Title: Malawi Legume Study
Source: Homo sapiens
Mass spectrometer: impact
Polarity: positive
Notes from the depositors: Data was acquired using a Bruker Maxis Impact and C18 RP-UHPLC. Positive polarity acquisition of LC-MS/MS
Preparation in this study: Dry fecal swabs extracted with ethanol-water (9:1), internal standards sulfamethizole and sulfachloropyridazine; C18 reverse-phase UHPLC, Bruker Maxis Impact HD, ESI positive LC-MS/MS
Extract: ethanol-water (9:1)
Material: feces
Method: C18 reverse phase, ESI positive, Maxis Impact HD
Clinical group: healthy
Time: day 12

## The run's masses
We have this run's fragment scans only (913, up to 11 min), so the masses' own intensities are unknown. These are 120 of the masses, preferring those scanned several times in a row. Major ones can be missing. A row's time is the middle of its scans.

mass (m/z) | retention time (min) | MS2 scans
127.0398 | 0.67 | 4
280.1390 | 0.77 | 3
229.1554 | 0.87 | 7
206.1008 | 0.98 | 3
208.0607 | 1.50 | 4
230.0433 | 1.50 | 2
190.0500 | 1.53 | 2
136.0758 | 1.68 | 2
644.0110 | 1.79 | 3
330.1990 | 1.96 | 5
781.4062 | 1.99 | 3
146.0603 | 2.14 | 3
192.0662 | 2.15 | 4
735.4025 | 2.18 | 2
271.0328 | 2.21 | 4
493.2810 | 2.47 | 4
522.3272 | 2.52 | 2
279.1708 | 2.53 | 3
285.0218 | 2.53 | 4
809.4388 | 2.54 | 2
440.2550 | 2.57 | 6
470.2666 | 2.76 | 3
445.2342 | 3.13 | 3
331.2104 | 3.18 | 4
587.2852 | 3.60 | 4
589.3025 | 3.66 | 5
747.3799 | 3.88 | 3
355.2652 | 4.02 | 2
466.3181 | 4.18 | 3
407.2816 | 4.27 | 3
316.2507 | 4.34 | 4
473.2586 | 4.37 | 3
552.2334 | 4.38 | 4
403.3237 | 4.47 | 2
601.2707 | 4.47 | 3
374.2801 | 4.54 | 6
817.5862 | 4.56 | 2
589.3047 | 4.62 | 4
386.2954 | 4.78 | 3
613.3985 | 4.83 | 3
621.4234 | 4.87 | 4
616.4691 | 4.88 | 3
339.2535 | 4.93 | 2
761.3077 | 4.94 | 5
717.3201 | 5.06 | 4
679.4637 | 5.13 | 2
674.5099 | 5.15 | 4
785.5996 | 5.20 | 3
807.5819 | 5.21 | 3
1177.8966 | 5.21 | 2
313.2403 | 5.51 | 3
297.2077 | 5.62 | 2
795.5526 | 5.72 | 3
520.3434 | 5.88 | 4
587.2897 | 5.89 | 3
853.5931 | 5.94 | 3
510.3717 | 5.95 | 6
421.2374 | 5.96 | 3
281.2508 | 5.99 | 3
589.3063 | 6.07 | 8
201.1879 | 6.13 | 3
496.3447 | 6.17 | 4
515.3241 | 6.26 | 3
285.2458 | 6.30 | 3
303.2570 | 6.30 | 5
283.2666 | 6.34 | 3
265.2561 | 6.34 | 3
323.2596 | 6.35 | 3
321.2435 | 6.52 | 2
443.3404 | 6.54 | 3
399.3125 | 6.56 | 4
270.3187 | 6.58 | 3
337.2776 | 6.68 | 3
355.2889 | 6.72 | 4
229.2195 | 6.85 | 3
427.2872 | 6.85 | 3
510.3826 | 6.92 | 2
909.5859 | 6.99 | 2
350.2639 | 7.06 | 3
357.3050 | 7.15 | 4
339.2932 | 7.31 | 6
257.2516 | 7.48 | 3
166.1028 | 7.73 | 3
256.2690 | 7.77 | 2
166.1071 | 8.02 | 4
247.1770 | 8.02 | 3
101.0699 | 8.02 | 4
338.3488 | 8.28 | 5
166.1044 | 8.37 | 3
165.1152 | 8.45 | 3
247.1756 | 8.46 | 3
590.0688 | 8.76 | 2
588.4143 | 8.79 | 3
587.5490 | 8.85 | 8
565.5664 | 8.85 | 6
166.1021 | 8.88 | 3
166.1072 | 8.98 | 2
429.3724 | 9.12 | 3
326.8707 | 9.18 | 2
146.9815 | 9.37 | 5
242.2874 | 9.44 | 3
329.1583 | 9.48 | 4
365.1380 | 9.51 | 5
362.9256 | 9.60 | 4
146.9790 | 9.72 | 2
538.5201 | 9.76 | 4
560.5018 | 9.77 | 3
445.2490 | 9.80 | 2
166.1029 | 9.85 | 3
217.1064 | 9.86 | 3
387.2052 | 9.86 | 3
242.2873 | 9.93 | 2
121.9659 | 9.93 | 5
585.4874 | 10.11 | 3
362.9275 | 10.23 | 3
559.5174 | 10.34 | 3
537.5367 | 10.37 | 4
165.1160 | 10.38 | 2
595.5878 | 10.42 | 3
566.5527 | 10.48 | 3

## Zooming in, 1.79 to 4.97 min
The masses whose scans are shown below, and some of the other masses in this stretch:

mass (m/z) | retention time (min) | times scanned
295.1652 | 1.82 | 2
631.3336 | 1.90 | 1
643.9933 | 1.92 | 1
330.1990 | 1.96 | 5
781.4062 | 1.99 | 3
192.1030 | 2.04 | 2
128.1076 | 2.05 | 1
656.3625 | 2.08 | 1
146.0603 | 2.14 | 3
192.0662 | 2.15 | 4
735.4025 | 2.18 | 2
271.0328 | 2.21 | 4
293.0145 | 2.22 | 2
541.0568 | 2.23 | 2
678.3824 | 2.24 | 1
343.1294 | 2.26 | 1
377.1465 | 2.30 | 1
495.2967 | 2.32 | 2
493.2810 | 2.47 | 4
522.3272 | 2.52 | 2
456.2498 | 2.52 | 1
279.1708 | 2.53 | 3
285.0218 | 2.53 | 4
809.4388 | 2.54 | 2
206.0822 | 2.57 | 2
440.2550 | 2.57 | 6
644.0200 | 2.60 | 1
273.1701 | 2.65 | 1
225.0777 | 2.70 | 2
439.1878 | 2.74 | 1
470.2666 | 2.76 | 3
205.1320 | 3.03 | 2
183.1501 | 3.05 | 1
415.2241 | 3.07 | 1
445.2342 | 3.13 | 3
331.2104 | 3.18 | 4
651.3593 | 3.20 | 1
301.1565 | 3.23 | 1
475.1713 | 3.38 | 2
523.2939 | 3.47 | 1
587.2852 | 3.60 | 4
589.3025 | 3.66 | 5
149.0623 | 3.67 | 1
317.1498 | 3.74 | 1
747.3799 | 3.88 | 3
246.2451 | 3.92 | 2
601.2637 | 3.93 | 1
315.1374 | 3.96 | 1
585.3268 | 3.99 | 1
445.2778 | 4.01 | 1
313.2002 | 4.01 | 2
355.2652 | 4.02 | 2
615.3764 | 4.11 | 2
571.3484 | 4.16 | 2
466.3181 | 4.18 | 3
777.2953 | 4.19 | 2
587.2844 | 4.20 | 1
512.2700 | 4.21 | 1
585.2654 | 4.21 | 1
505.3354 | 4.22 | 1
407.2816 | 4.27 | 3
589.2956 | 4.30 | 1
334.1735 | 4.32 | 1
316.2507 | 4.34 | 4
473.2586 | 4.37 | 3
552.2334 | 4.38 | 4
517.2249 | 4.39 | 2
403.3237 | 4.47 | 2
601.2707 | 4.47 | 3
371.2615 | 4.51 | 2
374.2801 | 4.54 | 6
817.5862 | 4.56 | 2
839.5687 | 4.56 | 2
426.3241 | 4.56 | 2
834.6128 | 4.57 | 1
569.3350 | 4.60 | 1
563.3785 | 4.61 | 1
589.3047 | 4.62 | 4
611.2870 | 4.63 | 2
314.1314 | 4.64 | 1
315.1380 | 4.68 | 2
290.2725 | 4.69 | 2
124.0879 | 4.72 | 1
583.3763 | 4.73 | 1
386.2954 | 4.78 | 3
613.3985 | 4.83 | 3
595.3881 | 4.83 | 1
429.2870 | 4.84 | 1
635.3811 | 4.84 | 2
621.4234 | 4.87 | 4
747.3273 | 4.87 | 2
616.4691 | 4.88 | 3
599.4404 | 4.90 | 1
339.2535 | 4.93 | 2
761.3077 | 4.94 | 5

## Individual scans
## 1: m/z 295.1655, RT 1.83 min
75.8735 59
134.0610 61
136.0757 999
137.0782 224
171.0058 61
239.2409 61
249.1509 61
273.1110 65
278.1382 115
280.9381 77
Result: Likely H-Tyr-Leu-OH, CC(C)CC(NC(=O)C(N)Cc1ccc(O)cc1)C(=O)O or a close isomer (C15H22N2O4, [M+H]+). (p = 0.76).
Candidates for C15H22N2O4 [M+H]+, with the chance of each: H-Tyr-Leu-OH, CC(C)CC(NC(=O)C(N)Cc1ccc(O)cc1)C(=O)O: 0.24; H-Tyr-Ile-OH, CCC(C)C(NC(=O)C(N)Cc1ccc(O)cc1)C(=O)O: 0.03; none of these: 0.73
Assigned peaks: 134.0610: C8H8NO+; 136.0757: C8H10NO+; 278.1382: C15H20NO4+

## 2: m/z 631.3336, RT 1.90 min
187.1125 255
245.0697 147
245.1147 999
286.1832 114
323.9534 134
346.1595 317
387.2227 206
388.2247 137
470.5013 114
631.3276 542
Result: C27H47N6O11+; most likely C27H46N6O11 as [M+H]+. No structure assigned. This scan alone may not settle the call. (p = 0.72).
Assigned peaks: 187.1125: C13H15O+; 631.3276: precursor

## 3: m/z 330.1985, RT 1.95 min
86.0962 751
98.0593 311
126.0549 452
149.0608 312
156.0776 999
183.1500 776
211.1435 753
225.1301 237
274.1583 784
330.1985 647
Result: Small ions: 86.0962 C5H12N+. Possible markers: 86.0962 (leucine or isoleucine immonium).

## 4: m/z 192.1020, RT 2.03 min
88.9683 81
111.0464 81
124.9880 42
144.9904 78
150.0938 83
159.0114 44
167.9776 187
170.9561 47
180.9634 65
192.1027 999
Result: Best ion formula, uncertain: C11H14NO2+. This scan alone may not settle the call.

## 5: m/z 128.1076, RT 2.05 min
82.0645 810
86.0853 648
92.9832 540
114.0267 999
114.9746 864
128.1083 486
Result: C7H14NO+; most likely C7H13NO as [M+H]+. No structure assigned.

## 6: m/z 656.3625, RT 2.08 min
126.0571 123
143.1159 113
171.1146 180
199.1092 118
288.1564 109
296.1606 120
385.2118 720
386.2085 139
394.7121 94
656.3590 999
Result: C29H50N7O10+; most likely C29H49N7O10 as [M+H]+. No structure assigned. (p = 0.87). Class: Polypeptides. This scan alone may not settle the call.
Candidates for C29H49N7O10 [M+H]+, with the chance of each: CC(N)C(=O)NC(C(=O)NC(C(=O)N1CCCC1C(=O)N1CCCC1C(=O)NC(C(=O)NC(C)C(=O)O)C(C)O)C(C)O)C(C)C (in silico): 0.12; none of these: 0.88
Assigned peaks: 199.1092: C9H15N2O3+; 385.2118: C22H29N2O4+; 386.2085: C21H28N3O4+; 656.3590: precursor

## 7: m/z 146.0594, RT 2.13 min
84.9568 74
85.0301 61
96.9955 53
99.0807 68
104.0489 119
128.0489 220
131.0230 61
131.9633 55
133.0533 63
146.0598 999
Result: Best ion formula, uncertain: C9H8NO+. May be an in-source fragment.

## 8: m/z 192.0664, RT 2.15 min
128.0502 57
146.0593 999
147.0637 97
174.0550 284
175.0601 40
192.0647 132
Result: [M+H]+ of C10H9NO3, probably (2-oxo-2,3-dihydro-1H-indol-3-yl)acetic acid, O=C(O)CC1C(O)=Nc2ccccc21. (p = 0.78). Class: Indoles and derivatives.
Candidates for C10H9NO3 [M+H]+, with the chance of each: (2-oxo-2,3-dihydro-1H-indol-3-yl)acetic acid, O=C(O)CC1C(O)=Nc2ccccc21: 0.78; 4-hydroxy-1,2-dihydroquinoline-2-carboxylic acid, O=C(O)C1C=C(O)c2ccccc2N1: 0.03; none of these: 0.19
Assigned peaks: 128.0502: C9H6N+; 146.0593: C9H8NO+; 174.0550: C10H8NO2+; 192.0647: precursor

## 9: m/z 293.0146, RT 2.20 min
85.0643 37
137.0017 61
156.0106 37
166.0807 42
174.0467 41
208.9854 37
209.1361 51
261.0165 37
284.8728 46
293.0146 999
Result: Tentatively sulfamethizole, Cc1nnc(NS(=O)(=O)c2ccc(N)cc2)s1 or a related isomer (C9H10N4O2S2, [M+Na]+).

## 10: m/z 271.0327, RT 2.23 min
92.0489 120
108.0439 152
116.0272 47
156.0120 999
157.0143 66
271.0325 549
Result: Elutes with scan 9, and the two masses fit one molecule, C9H10N4O2S2, as [M+Na]+ there and [M+H]+ here. [M+H]+ of sulfamethizole (C9H10N4O2S2); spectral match. Cc1nnc(NS(=O)(=O)c2ccc(N)cc2)s1. Compound class: Benzene and substituted derivatives.
Assigned peaks: 92.0489: C6H6N+; 108.0439: C6H6NO+; 116.0272: C3H6N3S+; 156.0120: C6H6NO2S+; 271.0325: precursor

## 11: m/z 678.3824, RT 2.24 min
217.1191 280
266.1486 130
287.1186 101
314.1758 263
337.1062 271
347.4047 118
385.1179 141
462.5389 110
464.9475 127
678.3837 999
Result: The ion is C32H52N7O9+. This scan alone may not settle the call.

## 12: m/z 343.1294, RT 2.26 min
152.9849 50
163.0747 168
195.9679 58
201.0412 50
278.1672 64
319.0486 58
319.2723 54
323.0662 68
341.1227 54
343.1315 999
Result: Best ion formula, uncertain: C18H19N2O5+. This scan alone may not settle the call.

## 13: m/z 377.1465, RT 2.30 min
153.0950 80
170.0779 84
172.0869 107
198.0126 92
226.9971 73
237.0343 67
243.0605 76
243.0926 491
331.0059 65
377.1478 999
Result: Best ion formula, uncertain: C17H21N4O6+.

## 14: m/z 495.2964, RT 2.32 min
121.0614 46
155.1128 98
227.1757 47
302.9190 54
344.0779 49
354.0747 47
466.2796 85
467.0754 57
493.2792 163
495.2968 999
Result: The ion is C28H39N4O4+. This scan alone may not settle the call.

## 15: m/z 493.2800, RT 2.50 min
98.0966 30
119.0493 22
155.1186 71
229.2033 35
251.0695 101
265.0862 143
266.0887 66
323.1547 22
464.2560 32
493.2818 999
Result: Tentatively O=C1C2c3cc(ccc3OC2c2ccc(O)cc2)C2CC(O)=NCCCN1CCCCNCCCN2 or a related isomer (C28H36N4O4, [M+H]+). This scan alone may not settle the call. (p = 0.51).
Candidates for C28H36N4O4 [M+H]+, with the chance of each: O=C1C2c3cc(ccc3OC2c2ccc(O)cc2)C2CC(O)=NCCCN1CCCCNCCCN2: 0.34; O=C1CC2NCCCNCCCCN(CCCN1)C(=O)C1c3c(cccc32)OC1c1ccc(O)cc1: 0.10; O=C1CC2NCCCNCCCCN(CCCN1)C(=O)C=Cc1ccc(O)c(c1)Oc1ccc2cc1: 0.05; none of these: 0.51
Assigned peaks: 98.0966: C6H12N+; 119.0493: C8H7O+; 155.1186: C8H15N2O+; 229.2033: C11H25N4O+; 251.0695: C16H11O3+; 265.0862: C17H13O3+; 464.2560: C27H34N3O4+; 493.2818: precursor

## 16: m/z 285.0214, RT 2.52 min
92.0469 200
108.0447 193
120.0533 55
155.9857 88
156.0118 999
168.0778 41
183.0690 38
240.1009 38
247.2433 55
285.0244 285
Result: Tentatively Sulfachloropyridazine, Nc1ccc(S(=O)(=O)Nc2ccc(Cl)nn2)cc1 (C10H9ClN4O2S, [M+H]+). (p = 0.52). Class: Benzene and substituted derivatives. This scan alone may not settle the call.
Candidates for C10H9ClN4O2S [M+H]+, with the chance of each: Sulfachloropyridazine, Nc1ccc(S(=O)(=O)Nc2ccc(Cl)nn2)cc1: 0.52; Sulfaclozine, Nc1ccc(S(=O)(=O)Nc2cncc(Cl)n2)cc1: 0.30; none of these: 0.18
Assigned peaks: 108.0447: C6H6NO+; 156.0118: C6H6NO2S+

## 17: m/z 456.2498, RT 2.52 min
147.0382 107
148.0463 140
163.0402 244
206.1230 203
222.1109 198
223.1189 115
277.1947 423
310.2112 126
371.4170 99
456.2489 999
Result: The ion is C25H34N3O5+. This scan alone may not settle the call.

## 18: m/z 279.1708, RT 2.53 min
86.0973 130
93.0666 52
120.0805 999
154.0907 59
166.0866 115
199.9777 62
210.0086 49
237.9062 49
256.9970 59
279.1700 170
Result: C15H23N2O3+; most likely C15H22N2O3 as [M+H]+. No structure assigned. (p = 0.89). Class: Carboxylic acids and derivatives.
Assigned peaks: 86.0973: C5H12N+; 93.0666: C2H9N2O2+; 120.0805: C8H10N+; 166.0866: C9H12NO2+; 279.1700: precursor

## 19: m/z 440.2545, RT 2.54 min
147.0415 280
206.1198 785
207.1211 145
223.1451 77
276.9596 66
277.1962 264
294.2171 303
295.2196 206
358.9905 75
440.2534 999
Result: The ion is C25H34N3O4+. This scan alone may not settle the call.

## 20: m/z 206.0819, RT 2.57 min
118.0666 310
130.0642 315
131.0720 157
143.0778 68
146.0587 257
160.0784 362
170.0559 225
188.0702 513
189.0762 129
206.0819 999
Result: The ion is C11H12NO3+. This scan alone may not settle the call.

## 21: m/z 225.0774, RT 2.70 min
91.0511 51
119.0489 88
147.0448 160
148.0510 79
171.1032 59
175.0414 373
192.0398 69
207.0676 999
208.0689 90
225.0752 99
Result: The ion is C11H13O5+. This scan alone may not settle the call.

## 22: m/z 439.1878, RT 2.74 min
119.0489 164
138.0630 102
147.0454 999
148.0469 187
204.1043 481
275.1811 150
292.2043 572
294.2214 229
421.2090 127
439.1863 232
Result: Best ion formula, uncertain: C24H27N2O6+. This scan alone may not settle the call. (p = 0.74).
Assigned peaks: 119.0489: C8H7O+; 147.0454: C9H7O2+; 275.1811: C21H23+; 292.2043: C21H26N+; 439.1863: precursor

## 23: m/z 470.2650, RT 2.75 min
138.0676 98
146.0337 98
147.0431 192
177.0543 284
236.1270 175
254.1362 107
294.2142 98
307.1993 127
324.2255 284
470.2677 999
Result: Best ion formula, uncertain: C26H36N3O5+.

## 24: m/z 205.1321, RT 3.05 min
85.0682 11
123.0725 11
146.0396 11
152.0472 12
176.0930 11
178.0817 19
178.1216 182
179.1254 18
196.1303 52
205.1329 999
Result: Best ion formula, uncertain: C10H18N2NaO+. This scan alone may not settle the call. (p = 0.89).
Assigned peaks: 178.1216: C9H17NNaO+; 205.1329: precursor

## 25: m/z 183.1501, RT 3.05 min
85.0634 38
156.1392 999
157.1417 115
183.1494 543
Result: C10H19N2O+; most likely C10H18N2O as [M+H]+. No structure assigned. This scan alone may not settle the call. (p = 0.90).
Assigned peaks: 156.1392: C9H18NO+; 183.1494: precursor

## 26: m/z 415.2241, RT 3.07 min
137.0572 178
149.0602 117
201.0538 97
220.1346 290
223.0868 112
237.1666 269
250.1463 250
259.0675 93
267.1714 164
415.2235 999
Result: The ion is C23H31N2O5+. This scan alone may not settle the call.

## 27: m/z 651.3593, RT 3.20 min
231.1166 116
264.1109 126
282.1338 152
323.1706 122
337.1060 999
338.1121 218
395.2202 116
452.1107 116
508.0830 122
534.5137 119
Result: C32H51N4O10+; most likely C32H50N4O10 as [M+H]+. No structure assigned. This scan alone may not settle the call. (p = 0.83).
Candidates for C32H50N4O10 [M+H]+, with the chance of each: CC(C)CC(NC(=O)C(Cc1ccccc1)NCC(=O)C(O)C(O)C(O)CO)C(=O)NC(CC(C)C)C(=O)N1CCCC1C(=O)O (in silico): 0.14; none of these: 0.86
Assigned peaks: 231.1166: C18H15+; 282.1338: C14H20NO5+

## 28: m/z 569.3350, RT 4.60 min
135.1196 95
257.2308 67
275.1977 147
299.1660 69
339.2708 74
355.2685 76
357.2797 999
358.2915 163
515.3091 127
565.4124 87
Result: Tentatively CC(CCC(=O)O)C1CCC2C3C(O)CC4CC(OC5OC(C(=O)O)C(O)C(O)C5O)CCC4(C)C3CCC12C or a related isomer (C30H48O10, [M+H]+). (p = 0.59). Class: Steroids and steroid derivatives.
Assigned peaks: 299.1660: C19H23O3+; 339.2708: C24H35O+; 357.2797: C24H37O2+

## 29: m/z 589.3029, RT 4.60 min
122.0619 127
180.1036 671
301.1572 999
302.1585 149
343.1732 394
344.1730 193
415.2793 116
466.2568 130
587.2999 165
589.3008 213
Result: C33H41N4O6+; most likely C33H40N4O6 as [M+H]+. No structure assigned. (p = 0.72). Class: Tetrapyrroles and derivatives.
Assigned peaks: 466.2568: C28H36NO5+; 589.3008: precursor

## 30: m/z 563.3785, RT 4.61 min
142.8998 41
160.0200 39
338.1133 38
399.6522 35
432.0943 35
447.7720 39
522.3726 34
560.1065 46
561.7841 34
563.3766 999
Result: The ion is C27H56NaO10+. Another ion of the same compound would help confirm this.

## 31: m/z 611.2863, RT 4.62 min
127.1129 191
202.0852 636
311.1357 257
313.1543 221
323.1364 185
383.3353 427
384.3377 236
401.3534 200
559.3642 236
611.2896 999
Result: Elutes with scan 29, and the two masses fit one molecule, C33H40N4O6, as [M+H]+ there and [M+Na]+ here. The ion is then C33H40N4NaO6+.
Candidates for C33H40N4O6 [M+Na]+, with the chance of each: C=CC1=C(C)C(Cc2[nH]c(Cc3[nH]c(CC4NC(=O)C(C)=C4C=C)c(C)c3CCC(=O)O)c(CCC(=O)O)c2C)NC1=O: 0.39; C=CC1=C(C)C(Cc2[nH]c(Cc3[nH]c(CC4NC(=O)C(C=C)=C4C)c(C)c3CCC(=O)O)c(CCC(=O)O)c2C)NC1=O (in silico): 0.05; none of these: 0.56
Assigned peaks: 127.1129: C8H15O+; 611.2896: precursor

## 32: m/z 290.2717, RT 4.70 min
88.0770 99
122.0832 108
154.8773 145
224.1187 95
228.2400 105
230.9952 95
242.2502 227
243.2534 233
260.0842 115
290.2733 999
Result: Small ions: 88.0770 C4H10NO+.

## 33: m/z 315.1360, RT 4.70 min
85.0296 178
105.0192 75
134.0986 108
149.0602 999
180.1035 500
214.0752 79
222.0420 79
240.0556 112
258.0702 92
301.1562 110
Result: Best ion formula, uncertain: C17H19N2O4+. This scan alone may not settle the call. (p = 0.74).
Assigned peaks: 85.0296: C4H5O2+; 105.0192: C3H5O4+; 149.0602: C9H9O2+; 180.1035: C10H14NO2+

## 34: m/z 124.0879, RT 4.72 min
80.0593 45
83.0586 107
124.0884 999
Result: Best ion formula, uncertain: C6H10N3+. This scan alone may not settle the call.

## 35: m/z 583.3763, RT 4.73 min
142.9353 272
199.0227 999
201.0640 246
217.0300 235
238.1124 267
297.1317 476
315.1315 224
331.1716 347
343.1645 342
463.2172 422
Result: No annotation.

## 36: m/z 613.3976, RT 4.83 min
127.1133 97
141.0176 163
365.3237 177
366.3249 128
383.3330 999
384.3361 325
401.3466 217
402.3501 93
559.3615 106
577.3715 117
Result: Tentatively cholestane-3,7,12,25-tetrol-3-glucuronide, CC(CCCC(C)(C)O)C1CCC2C3C(O)CC4CC(OC5OC(C(=O)O)C(O)C(O)C5O)CCC4(C)C3CC(O)C12C or a related isomer (C33H56O10, [M+H]+). (p = 0.51). Class: Steroids and steroid derivatives.
Candidates for C33H56O10 [M+H]+, with the chance of each: cholestane-3,7,12,25-tetrol-3-glucuronide, CC(CCCC(C)(C)O)C1CCC2C3C(O)CC4CC(OC5OC(C(=O)O)C(O)C(O)C5O)CCC4(C)C3CC(O)C12C: 0.20; none of these: 0.80
Assigned peaks: 141.0176: C6H5O4+; 383.3330: C27H43O+; 559.3615: C33H51O7+; 577.3715: C33H53O8+

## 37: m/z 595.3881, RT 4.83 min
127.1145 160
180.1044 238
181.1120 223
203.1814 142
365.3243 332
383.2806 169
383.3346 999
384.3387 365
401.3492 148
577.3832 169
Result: Comes out with scan 36, and the two masses fit one molecule, C33H56O10, as [M+H]+ there and [M+H-H2O]+ here. The ion is then C33H55O9+.

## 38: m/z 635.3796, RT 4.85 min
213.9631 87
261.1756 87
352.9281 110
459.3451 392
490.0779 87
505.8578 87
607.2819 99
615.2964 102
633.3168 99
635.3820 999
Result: Comes out with scan 36, and together they fit one molecule, C33H56O10, as [M+H]+ there and [M+Na]+ here. The ion is then C33H56NaO10+.

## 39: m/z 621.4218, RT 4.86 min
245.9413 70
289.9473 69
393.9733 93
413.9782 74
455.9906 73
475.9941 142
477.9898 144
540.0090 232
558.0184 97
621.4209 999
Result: The ion is C30H62NaO11+. Another ion of the same compound would help confirm this.

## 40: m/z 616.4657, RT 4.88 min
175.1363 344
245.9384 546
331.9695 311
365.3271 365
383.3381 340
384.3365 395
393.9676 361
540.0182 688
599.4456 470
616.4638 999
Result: Best ion formula, uncertain: C30H66NO11+. This scan alone may not settle the call. Much of the strong signal is not assigned to this ion.

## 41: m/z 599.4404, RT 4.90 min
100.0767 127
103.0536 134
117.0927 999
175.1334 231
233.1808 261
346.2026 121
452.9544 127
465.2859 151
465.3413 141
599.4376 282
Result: The ion is C30H63O11+. This scan alone may not settle the call. Much of the strong signal is not assigned to this ion.

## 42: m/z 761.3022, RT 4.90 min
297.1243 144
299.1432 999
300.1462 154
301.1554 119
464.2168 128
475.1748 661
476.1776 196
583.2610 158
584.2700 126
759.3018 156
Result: Best ion formula, uncertain: C39H45N4O12+. (p = 0.56).
Candidates for C39H44N4O12 [M+H]+, with the chance of each: Bilirubin glucuronide, C=CC1=C(C)C(=Cc2[nH]c(Cc3[nH]c(C=C4NC(=O)C(C)=C4C=C)c(C)c3CCC(=O)O)c(CCC(=O)OC3OC(C(=O)O)C(O)C(O)C3O)c2C)NC1=O: 0.23; mono(glucosyluronic acid)bilirubin, C=CC1=C(C)C(=Cc2[nH]c(Cc3[nH]c(C=C4NC(=O)C(C)=C4C=C)c(C)c3CCC(=O)OC3OC(C(=O)O)C(O)C(O)C3O)c(CCC(=O)O)c2C)NC1=O: 0.09; C=CC1=C(C)C(=CC2=NC(Cc3[nH]c(C=C4NC(=O)C(C)=C4C=C)c(C)c3CCC(=O)OC3OC(C(=O)O)C(O)C(O)C3O)C(CCC(=O)O)=C2C)NC1=O: 0.05; C=CC1=C(C)C(=Cc2[nH]c(Cc3[nH]c(C=C4NC(=O)C(C)=C4C=C)c(C)c3CCC(=O)O)c(CCC(=O)OC3C(O)OC(C(=O)O)C(O)C3O)c2C)NC1=O: 0.04; C=CC1=C(C)C(=Cc2[nH]c(Cc3[nH]c(C=C4NC(=O)C(C)=C4C=C)c(C)c3CCC(=O)OC3C(O)C(O)OC(C(=O)O)C3O)c(CCC(=O)O)c2C)NC1=O: 0.04; none of these: 0.55
Assigned peaks: 297.1243: C17H17N2O3+; 301.1554: C17H21N2O3+; 464.2168: C26H30N3O5+

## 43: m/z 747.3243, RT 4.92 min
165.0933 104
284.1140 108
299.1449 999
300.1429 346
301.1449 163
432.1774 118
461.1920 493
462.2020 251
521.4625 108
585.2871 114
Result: Best ion formula, uncertain: C39H47N4O11+. This scan alone may not settle the call. (p = 0.71).
Candidates for C39H46N4O11 [M+H]+, with the chance of each: C=CC1=C(C)C(=Cc2[nH]c(Cc3[nH]c(C=C4NC(=O)C(C)=C4C=C)c(C)c3CCC(=O)OCC3OC(O)C(O)C(O)C3O)c(CCC(=O)O)c2C)NC1=O: 0.25; C=CC1=C(C)C(=Cc2[nH]c(Cc3[nH]c(C=C4NC(=O)C(C)=C4C=C)c(C)c3CCC(=O)O)c(CCC(=O)OC3OC(CO)C(O)C(O)C3O)c2C)NC1=O: 0.05; none of these: 0.70
Assigned peaks: 284.1140: C13H18NO6+; 461.1920: C23H29N2O8+; 462.2020: C26H28N3O5+

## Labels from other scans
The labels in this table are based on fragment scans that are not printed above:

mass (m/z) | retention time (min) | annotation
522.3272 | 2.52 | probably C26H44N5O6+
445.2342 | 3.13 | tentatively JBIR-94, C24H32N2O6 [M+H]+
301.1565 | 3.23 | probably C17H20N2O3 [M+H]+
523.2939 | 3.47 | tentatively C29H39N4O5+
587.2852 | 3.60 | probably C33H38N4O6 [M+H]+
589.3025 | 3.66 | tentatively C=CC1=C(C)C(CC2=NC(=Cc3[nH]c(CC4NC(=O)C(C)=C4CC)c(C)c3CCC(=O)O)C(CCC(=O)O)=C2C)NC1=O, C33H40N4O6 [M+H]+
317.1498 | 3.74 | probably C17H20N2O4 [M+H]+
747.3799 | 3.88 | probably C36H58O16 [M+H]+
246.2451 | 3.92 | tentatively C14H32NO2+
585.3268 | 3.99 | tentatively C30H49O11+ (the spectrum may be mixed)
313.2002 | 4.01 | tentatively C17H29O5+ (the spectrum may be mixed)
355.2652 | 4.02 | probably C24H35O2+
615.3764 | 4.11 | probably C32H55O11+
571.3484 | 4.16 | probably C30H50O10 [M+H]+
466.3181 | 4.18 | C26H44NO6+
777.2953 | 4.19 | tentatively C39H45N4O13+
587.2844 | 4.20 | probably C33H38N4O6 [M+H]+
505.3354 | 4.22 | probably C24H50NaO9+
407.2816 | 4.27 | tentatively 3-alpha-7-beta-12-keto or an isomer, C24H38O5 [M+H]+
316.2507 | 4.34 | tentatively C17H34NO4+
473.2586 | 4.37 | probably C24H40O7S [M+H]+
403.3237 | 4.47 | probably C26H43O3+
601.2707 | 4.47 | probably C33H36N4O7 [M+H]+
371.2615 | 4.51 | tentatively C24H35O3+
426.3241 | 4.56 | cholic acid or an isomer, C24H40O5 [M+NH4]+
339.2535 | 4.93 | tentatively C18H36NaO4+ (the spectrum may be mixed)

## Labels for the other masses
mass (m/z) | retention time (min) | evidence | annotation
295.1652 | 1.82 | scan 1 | likely H-Tyr-Leu-OH or an isomer, C15H22N2O4 [M+H]+
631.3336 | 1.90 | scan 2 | probably C27H46N6O11 [M+H]+
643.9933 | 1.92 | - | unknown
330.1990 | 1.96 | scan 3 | unknown
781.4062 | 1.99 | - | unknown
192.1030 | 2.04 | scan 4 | tentatively C11H14NO2+
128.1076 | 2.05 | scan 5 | probably C7H13NO [M+H]+
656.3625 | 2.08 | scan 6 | probably C29H49N7O10 [M+H]+
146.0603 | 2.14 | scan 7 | tentatively C9H8NO+
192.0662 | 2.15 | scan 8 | likely (2-oxo-2,3-dihydro-1H-indol-3-yl)acetic acid, C10H9NO3 [M+H]+
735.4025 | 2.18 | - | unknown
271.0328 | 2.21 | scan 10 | putatively sulfamethizole, C9H10N4O2S2 [M+H]+, often an added standard
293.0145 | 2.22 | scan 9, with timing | probably [M+Na]+ of the molecule that gives 271.0328 (putatively sulfamethizole), often an added standard
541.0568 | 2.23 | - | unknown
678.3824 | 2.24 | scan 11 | probably C32H52N7O9+
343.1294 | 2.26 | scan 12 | tentatively C18H19N2O5+
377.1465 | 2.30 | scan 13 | tentatively C17H21N4O6+
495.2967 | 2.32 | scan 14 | probably C28H39N4O4+
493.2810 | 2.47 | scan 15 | tentatively O=C1C2c3cc(ccc3OC2c2ccc(O)cc2)C2CC(O)=NCCCN1CCCCNCCCN2 or an isomer, C28H36N4O4 [M+H]+
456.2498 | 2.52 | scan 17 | probably C25H34N3O5+
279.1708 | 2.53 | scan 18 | probably C15H22N2O3 [M+H]+
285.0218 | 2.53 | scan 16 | tentatively Sulfachloropyridazine, C10H9ClN4O2S [M+H]+, often an added standard
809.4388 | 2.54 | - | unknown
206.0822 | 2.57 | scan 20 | probably C11H12NO3+
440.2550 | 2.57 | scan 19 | probably C25H34N3O4+
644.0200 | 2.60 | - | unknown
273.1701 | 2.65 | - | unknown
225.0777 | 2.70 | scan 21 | probably C11H13O5+
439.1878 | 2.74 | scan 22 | tentatively C24H27N2O6+
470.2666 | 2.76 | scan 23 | tentatively C26H36N3O5+
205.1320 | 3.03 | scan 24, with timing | probably [M+Na]+ of the molecule that gives 183.1501 (C10H18N2O)
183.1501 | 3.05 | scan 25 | probably C10H18N2O [M+H]+
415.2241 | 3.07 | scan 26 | probably C23H31N2O5+
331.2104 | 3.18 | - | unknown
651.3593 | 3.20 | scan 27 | probably C32H50N4O10 [M+H]+
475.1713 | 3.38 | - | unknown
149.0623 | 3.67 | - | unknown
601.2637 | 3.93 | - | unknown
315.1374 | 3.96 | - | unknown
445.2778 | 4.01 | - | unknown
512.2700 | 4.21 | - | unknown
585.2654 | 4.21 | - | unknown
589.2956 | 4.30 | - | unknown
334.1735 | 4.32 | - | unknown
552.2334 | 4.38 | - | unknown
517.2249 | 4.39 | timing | probably [M+2Na-H]+ of the molecule that gives 473.2586 (C24H40O7S)
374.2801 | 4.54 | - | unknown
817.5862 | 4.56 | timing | probably [2M+H]+ of the molecule that gives 426.3241 (cholic acid or an isomer)
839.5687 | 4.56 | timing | probably [2M+Na]+ of the molecule that gives 426.3241 (cholic acid or an isomer)
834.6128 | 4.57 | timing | probably [2M+NH4]+ of the molecule that gives 426.3241 (cholic acid or an isomer)
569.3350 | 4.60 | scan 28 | tentatively CC(CCC(=O)O)C1CCC2C3C(O)CC4CC(OC5OC(C(=O)O)C(O)C(O)C5O)CCC4(C)C3CCC12C or an isomer, C30H48O10 [M+H]+
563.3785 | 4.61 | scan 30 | probably C27H56NaO10+
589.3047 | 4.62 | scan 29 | probably C33H40N4O6 [M+H]+
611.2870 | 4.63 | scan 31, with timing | probably [M+Na]+ of the molecule that gives 589.3047 (C33H40N4O6)
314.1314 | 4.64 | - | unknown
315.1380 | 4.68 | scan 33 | tentatively C17H19N2O4+
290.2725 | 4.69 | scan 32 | unknown
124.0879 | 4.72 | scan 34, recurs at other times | tentatively C6H10N3+ (perhaps background, or a peak's tail)
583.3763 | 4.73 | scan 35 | unknown
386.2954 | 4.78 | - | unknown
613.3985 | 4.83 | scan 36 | tentatively cholestane-3,7,12,25-tetrol-3-glucuronide or an isomer, C33H56O10 [M+H]+
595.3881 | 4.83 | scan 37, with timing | probably [M+H-H2O]+ of the molecule that gives 613.3985 (tentatively cholestane-3,7,12,25-tetrol-3-glucuronide or an isomer)
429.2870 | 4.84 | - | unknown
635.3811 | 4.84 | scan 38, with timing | probably [M+Na]+ of the molecule that gives 613.3985 (tentatively cholestane-3,7,12,25-tetrol-3-glucuronide or an isomer)
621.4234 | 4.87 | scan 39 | probably C30H62NaO11+
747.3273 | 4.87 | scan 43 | tentatively C39H47N4O11+
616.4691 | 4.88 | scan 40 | tentatively C30H66NO11+ (the spectrum may be mixed)
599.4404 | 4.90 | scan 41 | probably C30H63O11+ (the spectrum may be mixed)
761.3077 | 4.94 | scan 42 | tentatively C39H45N4O12+

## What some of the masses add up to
- At 2.21 min, 2 masses probably come from one molecule, putatively sulfamethizole (C9H10N4O2S2), often an added standard: 271.0328 [M+H]+ and 293.0145 [M+Na]+.
- At 3.05 min, 2 masses probably come from one molecule, C10H18N2O: 183.1501 [M+H]+ and 205.1320 [M+Na]+.
- At 4.37 min, 2 masses probably come from one molecule, C24H40O7S: 473.2586 [M+H]+ and 517.2249 [M+2Na-H]+.
- At 4.56 min, 4 masses probably come from one molecule, cholic acid or an isomer (C24H40O5): 426.3241 [M+NH4]+, 817.5862 [2M+H]+, 839.5687 [2M+Na]+ and 834.6128 [2M+NH4]+.
- At 4.62 min, 2 masses probably come from one molecule, C33H40N4O6: 589.3047 [M+H]+ and 611.2870 [M+Na]+.
- At 4.83 min, 3 masses probably come from one molecule, tentatively cholestane-3,7,12,25-tetrol-3-glucuronide or an isomer (C33H56O10): 613.3985 [M+H]+, 635.3811 [M+Na]+ and 595.3881 [M+H-H2O]+.